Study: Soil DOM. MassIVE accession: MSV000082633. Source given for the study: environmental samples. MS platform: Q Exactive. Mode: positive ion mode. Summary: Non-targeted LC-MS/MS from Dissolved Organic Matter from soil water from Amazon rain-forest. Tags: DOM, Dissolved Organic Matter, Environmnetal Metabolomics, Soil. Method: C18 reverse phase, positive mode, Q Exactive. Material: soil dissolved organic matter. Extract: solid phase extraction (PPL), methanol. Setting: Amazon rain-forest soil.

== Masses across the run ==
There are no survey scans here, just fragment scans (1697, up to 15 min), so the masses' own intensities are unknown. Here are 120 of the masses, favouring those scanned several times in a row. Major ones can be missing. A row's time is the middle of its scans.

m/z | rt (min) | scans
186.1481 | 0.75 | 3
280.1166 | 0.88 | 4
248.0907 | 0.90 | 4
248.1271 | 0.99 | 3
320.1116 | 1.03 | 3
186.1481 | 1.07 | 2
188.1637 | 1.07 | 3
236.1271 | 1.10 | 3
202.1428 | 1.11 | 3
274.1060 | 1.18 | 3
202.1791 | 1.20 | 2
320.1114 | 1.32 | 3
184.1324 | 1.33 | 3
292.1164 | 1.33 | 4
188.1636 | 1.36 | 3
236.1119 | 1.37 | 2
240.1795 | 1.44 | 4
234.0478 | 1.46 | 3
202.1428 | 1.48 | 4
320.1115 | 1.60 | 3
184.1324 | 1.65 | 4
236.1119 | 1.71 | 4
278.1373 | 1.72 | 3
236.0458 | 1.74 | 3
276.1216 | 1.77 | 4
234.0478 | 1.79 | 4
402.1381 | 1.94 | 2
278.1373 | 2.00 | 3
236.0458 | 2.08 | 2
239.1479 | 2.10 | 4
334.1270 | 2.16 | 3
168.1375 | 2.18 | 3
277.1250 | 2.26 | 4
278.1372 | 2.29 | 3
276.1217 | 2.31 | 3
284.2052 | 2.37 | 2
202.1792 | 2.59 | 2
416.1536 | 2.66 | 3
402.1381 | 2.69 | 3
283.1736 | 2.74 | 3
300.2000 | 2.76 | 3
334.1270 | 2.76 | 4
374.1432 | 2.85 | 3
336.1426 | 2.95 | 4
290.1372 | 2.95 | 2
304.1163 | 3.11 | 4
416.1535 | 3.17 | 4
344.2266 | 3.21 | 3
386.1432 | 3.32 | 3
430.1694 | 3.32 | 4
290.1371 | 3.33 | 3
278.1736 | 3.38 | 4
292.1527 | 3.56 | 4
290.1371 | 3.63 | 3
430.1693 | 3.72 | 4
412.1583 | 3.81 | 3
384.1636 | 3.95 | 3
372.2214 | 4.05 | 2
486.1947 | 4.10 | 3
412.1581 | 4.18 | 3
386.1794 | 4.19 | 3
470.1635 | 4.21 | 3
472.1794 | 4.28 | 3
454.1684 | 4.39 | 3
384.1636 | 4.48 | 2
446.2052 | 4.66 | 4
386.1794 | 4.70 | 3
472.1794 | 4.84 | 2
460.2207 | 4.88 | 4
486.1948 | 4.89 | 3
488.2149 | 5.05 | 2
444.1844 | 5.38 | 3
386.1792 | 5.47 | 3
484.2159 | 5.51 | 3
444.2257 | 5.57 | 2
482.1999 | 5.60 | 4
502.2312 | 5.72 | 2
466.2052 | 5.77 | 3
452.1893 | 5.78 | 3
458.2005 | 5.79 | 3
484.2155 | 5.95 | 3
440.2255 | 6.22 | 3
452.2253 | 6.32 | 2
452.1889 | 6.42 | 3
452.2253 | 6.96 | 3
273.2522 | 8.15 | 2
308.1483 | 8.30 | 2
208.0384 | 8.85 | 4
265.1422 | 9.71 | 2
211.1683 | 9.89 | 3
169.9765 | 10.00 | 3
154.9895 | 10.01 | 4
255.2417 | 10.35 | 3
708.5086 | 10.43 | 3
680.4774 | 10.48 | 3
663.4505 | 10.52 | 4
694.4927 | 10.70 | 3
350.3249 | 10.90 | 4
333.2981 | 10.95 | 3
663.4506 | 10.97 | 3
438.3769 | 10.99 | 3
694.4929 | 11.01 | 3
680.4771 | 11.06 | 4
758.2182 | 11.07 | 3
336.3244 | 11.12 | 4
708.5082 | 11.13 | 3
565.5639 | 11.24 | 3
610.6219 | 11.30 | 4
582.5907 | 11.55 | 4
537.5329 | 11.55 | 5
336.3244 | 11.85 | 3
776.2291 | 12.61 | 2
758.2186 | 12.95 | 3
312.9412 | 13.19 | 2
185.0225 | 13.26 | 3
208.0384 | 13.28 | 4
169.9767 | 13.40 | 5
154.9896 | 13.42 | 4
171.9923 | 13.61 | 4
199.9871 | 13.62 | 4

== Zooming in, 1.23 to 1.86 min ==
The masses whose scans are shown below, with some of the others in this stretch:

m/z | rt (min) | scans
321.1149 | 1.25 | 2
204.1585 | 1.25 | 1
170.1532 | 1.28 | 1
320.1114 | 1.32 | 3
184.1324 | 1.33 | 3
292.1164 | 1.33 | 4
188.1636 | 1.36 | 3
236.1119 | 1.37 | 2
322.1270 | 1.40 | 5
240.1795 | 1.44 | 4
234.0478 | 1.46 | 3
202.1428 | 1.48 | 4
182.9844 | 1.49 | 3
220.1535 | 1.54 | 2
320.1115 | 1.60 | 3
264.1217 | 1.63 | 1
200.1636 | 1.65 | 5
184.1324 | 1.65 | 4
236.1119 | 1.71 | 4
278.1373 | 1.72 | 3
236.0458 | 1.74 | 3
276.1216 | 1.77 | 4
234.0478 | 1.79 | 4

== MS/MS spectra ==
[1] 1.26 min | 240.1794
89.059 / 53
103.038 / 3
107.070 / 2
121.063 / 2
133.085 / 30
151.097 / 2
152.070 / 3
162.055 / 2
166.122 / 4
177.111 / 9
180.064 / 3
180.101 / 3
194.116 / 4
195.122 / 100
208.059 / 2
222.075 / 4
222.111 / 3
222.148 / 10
Ion C10H26NO5+, likely [M+NH4]+ of C10H22O5; structure open. Estimated probability 0.93. Likely class: Organooxygen compounds.
Peak assignments: 89.059 = C4H9O2+; 177.111 = C8H17O4+; 195.122 = C8H19O5+
Chance of each structure for C10H22O5 [M+NH4]+: 0.43 3,6,9,12-Tetraoxatetradecan-1-ol, CCOCCOCCOCCOCCO; 0.57 other

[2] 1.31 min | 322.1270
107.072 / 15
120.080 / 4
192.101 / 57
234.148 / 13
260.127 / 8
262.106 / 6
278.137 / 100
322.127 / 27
The ion is C16H20NO6+. Estimated probability 0.99.
Peak assignments: 107.072 = C7H9N+•; 120.080 = C8H10N+; 192.101 = C11H14NO2+; 234.148 = C14H20NO2+; 260.127 = C15H18NO3+; 262.106 = C14H16NO4+; 278.137 = C15H20NO4+; 322.127 = precursor

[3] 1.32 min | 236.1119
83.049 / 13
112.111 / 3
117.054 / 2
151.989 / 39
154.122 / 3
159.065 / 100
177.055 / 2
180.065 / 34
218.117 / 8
The ion is C9H18NO6+. Estimated probability 0.91.
Peak assignments: 83.049 = C5H7O+; 159.065 = C7H11O4+
Chance of each structure for C9H14O6 [M+NH4]+: 0.44 triacetin, CC(=O)OCC(COC(C)=O)OC(C)=O; 0.56 other

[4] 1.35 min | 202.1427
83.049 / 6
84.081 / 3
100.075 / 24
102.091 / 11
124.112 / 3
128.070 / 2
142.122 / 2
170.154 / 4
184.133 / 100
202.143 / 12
The ion is C10H20NO3+. Estimated probability 0.97.
Peak assignments: 83.049 = C5H7O+; 100.075 = C5H10NO+; 102.091 = C5H12NO+; 184.133 = C10H18NO2+; 202.143 = precursor
Chance of each structure for C10H19NO3 [M+H]+: 0.19 tert-butyl 3-hydroxypiperidine-1-carboxylate, CC(C)(C)OC(=O)N1CCCC(O)C1; 0.05 1-boc-4-piperidinol, CC(C)(C)OC(=O)N1CCC(O)CC1; 0.76 other

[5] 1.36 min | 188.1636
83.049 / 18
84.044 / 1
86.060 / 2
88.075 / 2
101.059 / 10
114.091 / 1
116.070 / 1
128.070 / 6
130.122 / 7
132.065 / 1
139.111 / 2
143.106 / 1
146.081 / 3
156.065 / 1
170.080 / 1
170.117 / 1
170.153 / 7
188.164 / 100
The ion is C10H22NO2+. Estimated probability 0.98.
Peak assignments: 83.049 = C5H7O+; 86.060 = C4H8NO+; 88.075 = C4H10NO+; 101.059 = C5H9O2+; 114.091 = C6H12NO+; 130.122 = C7H16NO+; 139.111 = C9H15O+; 170.153 = C10H20NO+; 188.164 = precursor

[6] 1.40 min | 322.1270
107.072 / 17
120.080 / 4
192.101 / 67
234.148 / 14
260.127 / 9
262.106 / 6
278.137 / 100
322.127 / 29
The ion is C16H20NO6+. Estimated probability 0.99.
Peak assignments: 107.072 = C7H9N+•; 120.080 = C8H10N+; 192.101 = C11H14NO2+; 234.148 = C14H20NO2+; 260.127 = C15H18NO3+; 262.106 = C14H16NO4+; 278.137 = C15H20NO4+; 322.127 = precursor

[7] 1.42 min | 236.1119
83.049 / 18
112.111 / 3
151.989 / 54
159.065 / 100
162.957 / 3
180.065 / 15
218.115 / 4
The ion is C9H18NO6+. Estimated probability 0.90.
Peak assignments: 83.049 = C5H7O+; 159.065 = C7H11O4+
Chance of each structure for C9H14O6 [M+NH4]+: 0.44 triacetin, CC(=O)OCC(COC(C)=O)OC(C)=O; 0.56 other

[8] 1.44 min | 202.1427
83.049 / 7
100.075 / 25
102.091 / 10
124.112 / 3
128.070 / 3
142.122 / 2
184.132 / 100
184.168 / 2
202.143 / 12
The ion is C10H20NO3+. Estimated probability 0.95.
Peak assignments: 83.049 = C5H7O+; 100.075 = C5H10NO+; 102.091 = C5H12NO+; 184.132 = C10H18NO2+; 202.143 = precursor

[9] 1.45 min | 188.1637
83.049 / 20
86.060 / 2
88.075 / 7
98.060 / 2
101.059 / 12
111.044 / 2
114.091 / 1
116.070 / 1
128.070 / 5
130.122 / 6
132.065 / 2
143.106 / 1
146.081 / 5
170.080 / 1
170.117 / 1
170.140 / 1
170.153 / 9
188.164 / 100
The ion is C10H22NO2+. Estimated probability 0.98.
Peak assignments: 83.049 = C5H7O+; 86.060 = C4H8NO+; 88.075 = C4H10NO+; 98.060 = C5H8NO+; 101.059 = C5H9O2+; 114.091 = C6H12NO+; 116.070 = C5H10NO2+; 130.122 = C7H16NO+; 143.106 = C8H15O2+; 170.153 = C10H20NO+; 188.164 = precursor

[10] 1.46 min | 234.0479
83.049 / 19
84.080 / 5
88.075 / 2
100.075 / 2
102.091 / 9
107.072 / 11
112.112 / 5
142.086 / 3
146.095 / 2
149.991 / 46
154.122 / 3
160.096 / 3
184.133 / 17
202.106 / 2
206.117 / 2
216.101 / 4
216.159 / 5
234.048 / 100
Ion C9H17BrNO+, likely [M+H]+ of C9H16BrNO; structure open. Estimated probability 0.71.
Peak assignments: 83.049 = C5H7O+; 84.080 = C5H10N+; 100.075 = C5H10NO+; 102.091 = C5H12NO+; 112.112 = C7H14N+; 149.991 = C4H9BrN+; 154.122 = C9H16NO+; 234.048 = precursor

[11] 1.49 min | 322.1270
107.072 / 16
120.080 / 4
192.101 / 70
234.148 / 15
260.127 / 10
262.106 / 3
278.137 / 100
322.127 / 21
The ion is C16H20NO6+. Estimated probability 0.99.
Peak assignments: 107.072 = C7H9N+•; 192.101 = C11H14NO2+; 234.148 = C14H20NO2+; 260.127 = C15H18NO3+; 278.137 = C15H20NO4+; 322.127 = precursor

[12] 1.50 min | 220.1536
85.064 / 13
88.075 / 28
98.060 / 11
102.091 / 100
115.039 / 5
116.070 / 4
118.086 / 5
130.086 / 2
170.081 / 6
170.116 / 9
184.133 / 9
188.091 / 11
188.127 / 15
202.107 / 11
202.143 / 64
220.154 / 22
Ion C10H22NO4+, likely [M+H]+ of C10H21NO4; structure open. Estimated probability 0.94.
Peak assignments: 85.064 = C5H9O+; 88.075 = C4H10NO+; 98.060 = C5H8NO+; 102.091 = C5H12NO+; 115.039 = C5H7O3+; 118.086 = C5H12NO2+; 170.116 = C9H16NO2+; 184.133 = C10H18NO2+; 188.127 = C9H18NO3+; 202.143 = C10H20NO3+; 220.154 = precursor

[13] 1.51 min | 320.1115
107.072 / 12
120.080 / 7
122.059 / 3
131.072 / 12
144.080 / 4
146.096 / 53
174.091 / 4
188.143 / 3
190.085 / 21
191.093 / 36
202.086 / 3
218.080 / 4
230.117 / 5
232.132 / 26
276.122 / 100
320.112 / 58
Best ion formula, uncertain: C16H18NO6+. This ion alone may not settle the call. Estimated probability 0.67.
Peak assignments: 107.072 = C7H9N+•; 120.080 = C8H10N+; 131.072 = C9H9N+•; 146.096 = C10H12N+; 174.091 = C11H12NO+; 190.085 = C11H12NO2+; 191.093 = C11H13NO2+•; 218.080 = C12H12NO3+; 230.117 = C14H16NO2+; 232.132 = C14H18NO2+; 276.122 = C15H18NO4+; 320.112 = precursor

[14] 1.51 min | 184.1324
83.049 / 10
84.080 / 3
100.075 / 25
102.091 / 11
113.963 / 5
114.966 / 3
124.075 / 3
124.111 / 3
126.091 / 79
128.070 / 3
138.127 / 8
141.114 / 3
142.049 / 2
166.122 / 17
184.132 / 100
The ion is C10H18NO2+. Estimated probability 1.00.
Peak assignments: 83.049 = C5H7O+; 100.075 = C5H10NO+; 102.091 = C5H12NO+; 126.091 = C7H12NO+; 138.127 = C9H16N+; 166.122 = C10H16NO+; 184.132 = precursor

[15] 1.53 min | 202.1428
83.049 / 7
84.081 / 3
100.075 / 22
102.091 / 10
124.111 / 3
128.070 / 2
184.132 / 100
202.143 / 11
Elutes with scan 12, and together they fit one molecule, C10H21NO4, as [M+H]+ there and [M+H-H2O]+ here. That would make the ion C10H20NO3+.
Peak assignments: 83.049 = C5H7O+; 100.075 = C5H10NO+; 102.091 = C5H12NO+; 184.132 = C10H18NO2+; 202.143 = precursor

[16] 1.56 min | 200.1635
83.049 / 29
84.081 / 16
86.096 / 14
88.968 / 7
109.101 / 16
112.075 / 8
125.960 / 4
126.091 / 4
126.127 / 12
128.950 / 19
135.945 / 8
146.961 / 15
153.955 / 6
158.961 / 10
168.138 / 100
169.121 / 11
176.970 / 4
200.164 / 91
The ion is C11H22NO2+. Estimated probability 0.99.
Peak assignments: 83.049 = C5H7O+; 84.081 = C5H10N+; 86.096 = C5H12N+; 109.101 = C8H13+; 112.075 = C6H10NO+; 126.127 = C8H16N+; 168.138 = C10H18NO+; 169.121 = C10H17O2+; 200.164 = precursor

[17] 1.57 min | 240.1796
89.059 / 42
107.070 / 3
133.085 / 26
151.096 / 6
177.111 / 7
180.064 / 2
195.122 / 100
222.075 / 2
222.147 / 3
[M+NH4]+ of C10H22O5, probably 3,6,9,12-Tetraoxatetradecan-1-ol, CCOCCOCCOCCOCCO. Estimated probability 0.72. Likely class: Organooxygen compounds.
Peak assignments: 89.059 = C4H9O2+; 151.096 = C6H15O4+; 177.111 = C8H17O4+; 195.122 = C8H19O5+
Chance of each structure for C10H22O5 [M+NH4]+: 0.72 3,6,9,12-Tetraoxatetradecan-1-ol, CCOCCOCCOCCOCCO; 0.28 other

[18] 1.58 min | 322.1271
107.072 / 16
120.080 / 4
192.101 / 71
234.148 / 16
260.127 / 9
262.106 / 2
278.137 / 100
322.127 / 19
The ion is C16H20NO6+. Estimated probability 0.99.
Peak assignments: 107.072 = C7H9N+•; 192.101 = C11H14NO2+; 234.148 = C14H20NO2+; 260.127 = C15H18NO3+; 278.137 = C15H20NO4+; 322.127 = precursor

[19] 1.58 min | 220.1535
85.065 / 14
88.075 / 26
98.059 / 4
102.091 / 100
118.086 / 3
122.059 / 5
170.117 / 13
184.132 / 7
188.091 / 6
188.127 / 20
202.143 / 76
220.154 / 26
Ion C10H22NO4+, likely [M+H]+ of C10H21NO4; structure open. Estimated probability 0.94.
Peak assignments: 85.065 = C5H9O+; 88.075 = C4H10NO+; 98.059 = C5H8NO+; 102.091 = C5H12NO+; 122.059 = C7H8NO+; 170.117 = C9H16NO2+; 184.132 = C10H18NO2+; 188.127 = C9H18NO3+; 202.143 = C10H20NO3+; 220.154 = precursor

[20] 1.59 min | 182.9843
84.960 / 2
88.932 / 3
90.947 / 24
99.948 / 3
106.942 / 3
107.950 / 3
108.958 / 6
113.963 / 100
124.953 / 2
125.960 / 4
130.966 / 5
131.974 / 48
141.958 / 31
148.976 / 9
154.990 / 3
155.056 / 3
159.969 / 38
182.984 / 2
Reads as inorganic or metal-containing ion. Estimated probability 0.80.

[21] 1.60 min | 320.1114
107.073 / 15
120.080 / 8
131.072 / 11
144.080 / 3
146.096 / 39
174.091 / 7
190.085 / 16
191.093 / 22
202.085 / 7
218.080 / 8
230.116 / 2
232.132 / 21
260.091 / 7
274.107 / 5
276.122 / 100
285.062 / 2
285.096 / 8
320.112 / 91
Best ion formula, uncertain: C16H18NO6+. This ion alone may not settle the call. Estimated probability 0.69.
Peak assignments: 107.073 = C7H9N+•; 120.080 = C8H10N+; 131.072 = C9H9N+•; 146.096 = C10H12N+; 174.091 = C11H12NO+; 190.085 = C11H12NO2+; 191.093 = C11H13NO2+•; 202.085 = C12H12NO2+; 218.080 = C12H12NO3+; 232.132 = C14H18NO2+; 260.091 = C14H14NO4+; 276.122 = C15H18NO4+; 320.112 = precursor

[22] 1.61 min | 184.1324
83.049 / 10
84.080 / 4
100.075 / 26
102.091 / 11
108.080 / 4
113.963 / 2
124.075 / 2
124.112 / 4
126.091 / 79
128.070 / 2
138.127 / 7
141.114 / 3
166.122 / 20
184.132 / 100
The ion is C10H18NO2+. Estimated probability 1.00.
Peak assignments: 83.049 = C5H7O+; 84.080 = C5H10N+; 100.075 = C5H10NO+; 102.091 = C5H12NO+; 108.080 = C7H10N+; 124.112 = C8H14N+; 126.091 = C7H12NO+; 138.127 = C9H16N+; 166.122 = C10H16NO+; 184.132 = precursor

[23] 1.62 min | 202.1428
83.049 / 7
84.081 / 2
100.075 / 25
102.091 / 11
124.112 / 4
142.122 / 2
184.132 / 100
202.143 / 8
Comes out with scan 12, and the two masses fit one molecule, C10H21NO4, as [M+H]+ there and [M+H-H2O]+ here. The ion is then C10H20NO3+.
Peak assignments: 83.049 = C5H7O+; 100.075 = C5H10NO+; 102.091 = C5H12NO+; 184.132 = C10H18NO2+; 202.143 = precursor

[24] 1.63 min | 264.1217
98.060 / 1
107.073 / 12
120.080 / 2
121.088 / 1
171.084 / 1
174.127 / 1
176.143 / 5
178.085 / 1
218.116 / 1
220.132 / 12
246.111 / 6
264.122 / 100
The ion is C14H18NO4+. Estimated probability 0.93.
Peak assignments: 98.060 = C5H8NO+; 107.073 = C7H9N+•; 120.080 = C8H10N+; 174.127 = C12H16N+; 176.143 = C12H18N+; 178.085 = C10H12NO2+; 218.116 = C13H16NO2+; 220.132 = C13H18NO2+; 246.111 = C14H16NO3+; 264.122 = precursor

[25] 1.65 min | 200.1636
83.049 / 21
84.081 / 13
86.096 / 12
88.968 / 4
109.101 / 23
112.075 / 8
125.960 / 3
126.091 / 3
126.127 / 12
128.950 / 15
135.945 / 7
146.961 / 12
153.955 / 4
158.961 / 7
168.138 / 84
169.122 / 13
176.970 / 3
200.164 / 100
The ion is C11H22NO2+. Estimated probability 0.99.
Peak assignments: 83.049 = C5H7O+; 84.081 = C5H10N+; 86.096 = C5H12N+; 109.101 = C8H13+; 112.075 = C6H10NO+; 126.127 = C8H16N+; 168.138 = C10H18NO+; 169.122 = C10H17O2+; 200.164 = precursor

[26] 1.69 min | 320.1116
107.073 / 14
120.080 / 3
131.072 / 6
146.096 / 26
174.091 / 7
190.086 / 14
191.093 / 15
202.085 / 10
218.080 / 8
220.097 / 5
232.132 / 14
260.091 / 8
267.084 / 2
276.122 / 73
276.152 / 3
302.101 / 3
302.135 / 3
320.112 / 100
Best ion formula, uncertain: C16H18NO6+. This ion alone may not settle the call. Estimated probability 0.73.
Peak assignments: 107.073 = C7H9N+•; 120.080 = C8H10N+; 146.096 = C10H12N+; 174.091 = C11H12NO+; 190.086 = C11H12NO2+; 191.093 = C11H13NO2+•; 202.085 = C12H12NO2+; 218.080 = C12H12NO3+; 232.132 = C14H18NO2+; 260.091 = C14H14NO4+; 276.122 = C15H18NO4+; 320.112 = precursor

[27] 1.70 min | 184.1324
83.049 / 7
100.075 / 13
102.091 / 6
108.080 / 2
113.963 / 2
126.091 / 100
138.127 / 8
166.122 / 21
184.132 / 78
Ion C10H18NO2+, likely [M+H]+ of C10H17NO2; structure open. Estimated probability 0.86.
Peak assignments: 83.049 = C5H7O+; 100.075 = C5H10NO+; 102.091 = C5H12NO+; 126.091 = C7H12NO+; 138.127 = C9H16N+; 166.122 = C10H16NO+; 184.132 = precursor

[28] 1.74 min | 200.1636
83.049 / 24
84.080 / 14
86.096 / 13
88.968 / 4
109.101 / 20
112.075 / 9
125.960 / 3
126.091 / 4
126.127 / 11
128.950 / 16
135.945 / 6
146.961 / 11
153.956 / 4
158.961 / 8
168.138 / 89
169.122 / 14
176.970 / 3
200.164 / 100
The ion is C11H22NO2+. Estimated probability 0.99.
Peak assignments: 83.049 = C5H7O+; 84.080 = C5H10N+; 86.096 = C5H12N+; 109.101 = C8H13+; 112.075 = C6H10NO+; 126.091 = C7H12NO+; 126.127 = C8H16N+; 168.138 = C10H18NO+; 169.122 = C10H17O2+; 200.164 = precursor

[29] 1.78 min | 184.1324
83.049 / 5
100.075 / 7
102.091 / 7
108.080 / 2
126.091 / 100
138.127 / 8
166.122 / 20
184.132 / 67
Ion C10H18NO2+, likely [M+H]+ of C10H17NO2; structure open. Estimated probability 0.85.
Peak assignments: 83.049 = C5H7O+; 100.075 = C5H10NO+; 102.091 = C5H12NO+; 126.091 = C7H12NO+; 138.127 = C9H16N+; 166.122 = C10H16NO+; 184.132 = precursor

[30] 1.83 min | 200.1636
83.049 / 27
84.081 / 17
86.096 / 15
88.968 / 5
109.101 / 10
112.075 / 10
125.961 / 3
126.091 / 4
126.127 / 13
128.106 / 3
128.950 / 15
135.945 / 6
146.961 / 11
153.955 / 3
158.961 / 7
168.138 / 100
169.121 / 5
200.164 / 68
The ion is C11H22NO2+. Estimated probability 0.99.
Peak assignments: 83.049 = C5H7O+; 84.081 = C5H10N+; 86.096 = C5H12N+; 109.101 = C8H13+; 112.075 = C6H10NO+; 126.127 = C8H16N+; 168.138 = C10H18NO+; 169.121 = C10H17O2+; 200.164 = precursor

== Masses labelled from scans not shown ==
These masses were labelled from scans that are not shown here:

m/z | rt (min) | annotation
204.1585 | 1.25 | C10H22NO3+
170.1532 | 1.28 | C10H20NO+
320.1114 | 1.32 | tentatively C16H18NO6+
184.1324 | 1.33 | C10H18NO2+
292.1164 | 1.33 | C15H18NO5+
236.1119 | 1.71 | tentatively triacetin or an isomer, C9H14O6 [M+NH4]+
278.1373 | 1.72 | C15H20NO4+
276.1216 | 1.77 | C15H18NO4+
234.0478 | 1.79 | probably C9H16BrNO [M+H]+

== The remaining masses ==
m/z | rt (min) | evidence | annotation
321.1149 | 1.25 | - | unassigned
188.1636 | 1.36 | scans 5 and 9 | C10H22NO2+
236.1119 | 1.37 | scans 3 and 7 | C9H18NO6+
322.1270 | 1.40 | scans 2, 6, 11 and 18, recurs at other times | C16H20NO6+ (perhaps background, or a peak's tail)
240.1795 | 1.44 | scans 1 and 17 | likely 3,6,9,12-Tetraoxatetradecan-1-ol, C10H22O5 [M+NH4]+, usually a lab contaminant
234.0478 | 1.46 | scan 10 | probably C9H16BrNO [M+H]+
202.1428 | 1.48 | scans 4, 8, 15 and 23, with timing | probably [M+H-H2O]+ of the molecule that gives 220.1535 (C10H21NO4)
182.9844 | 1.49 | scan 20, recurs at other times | probably an inorganic or metal-containing ion (perhaps background, or a peak's tail)
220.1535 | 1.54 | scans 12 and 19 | probably C10H21NO4 [M+H]+
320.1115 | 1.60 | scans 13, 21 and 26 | tentatively C16H18NO6+
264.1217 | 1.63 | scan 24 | C14H18NO4+
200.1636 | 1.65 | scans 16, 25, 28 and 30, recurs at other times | C11H22NO2+ (perhaps background, or a peak's tail)
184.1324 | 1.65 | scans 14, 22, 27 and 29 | probably C10H17NO2 [M+H]+
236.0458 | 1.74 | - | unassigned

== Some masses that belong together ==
- At 1.54 min, 2 masses probably come from one molecule, C10H21NO4: 220.1535 [M+H]+ and 202.1428 [M+H-H2O]+.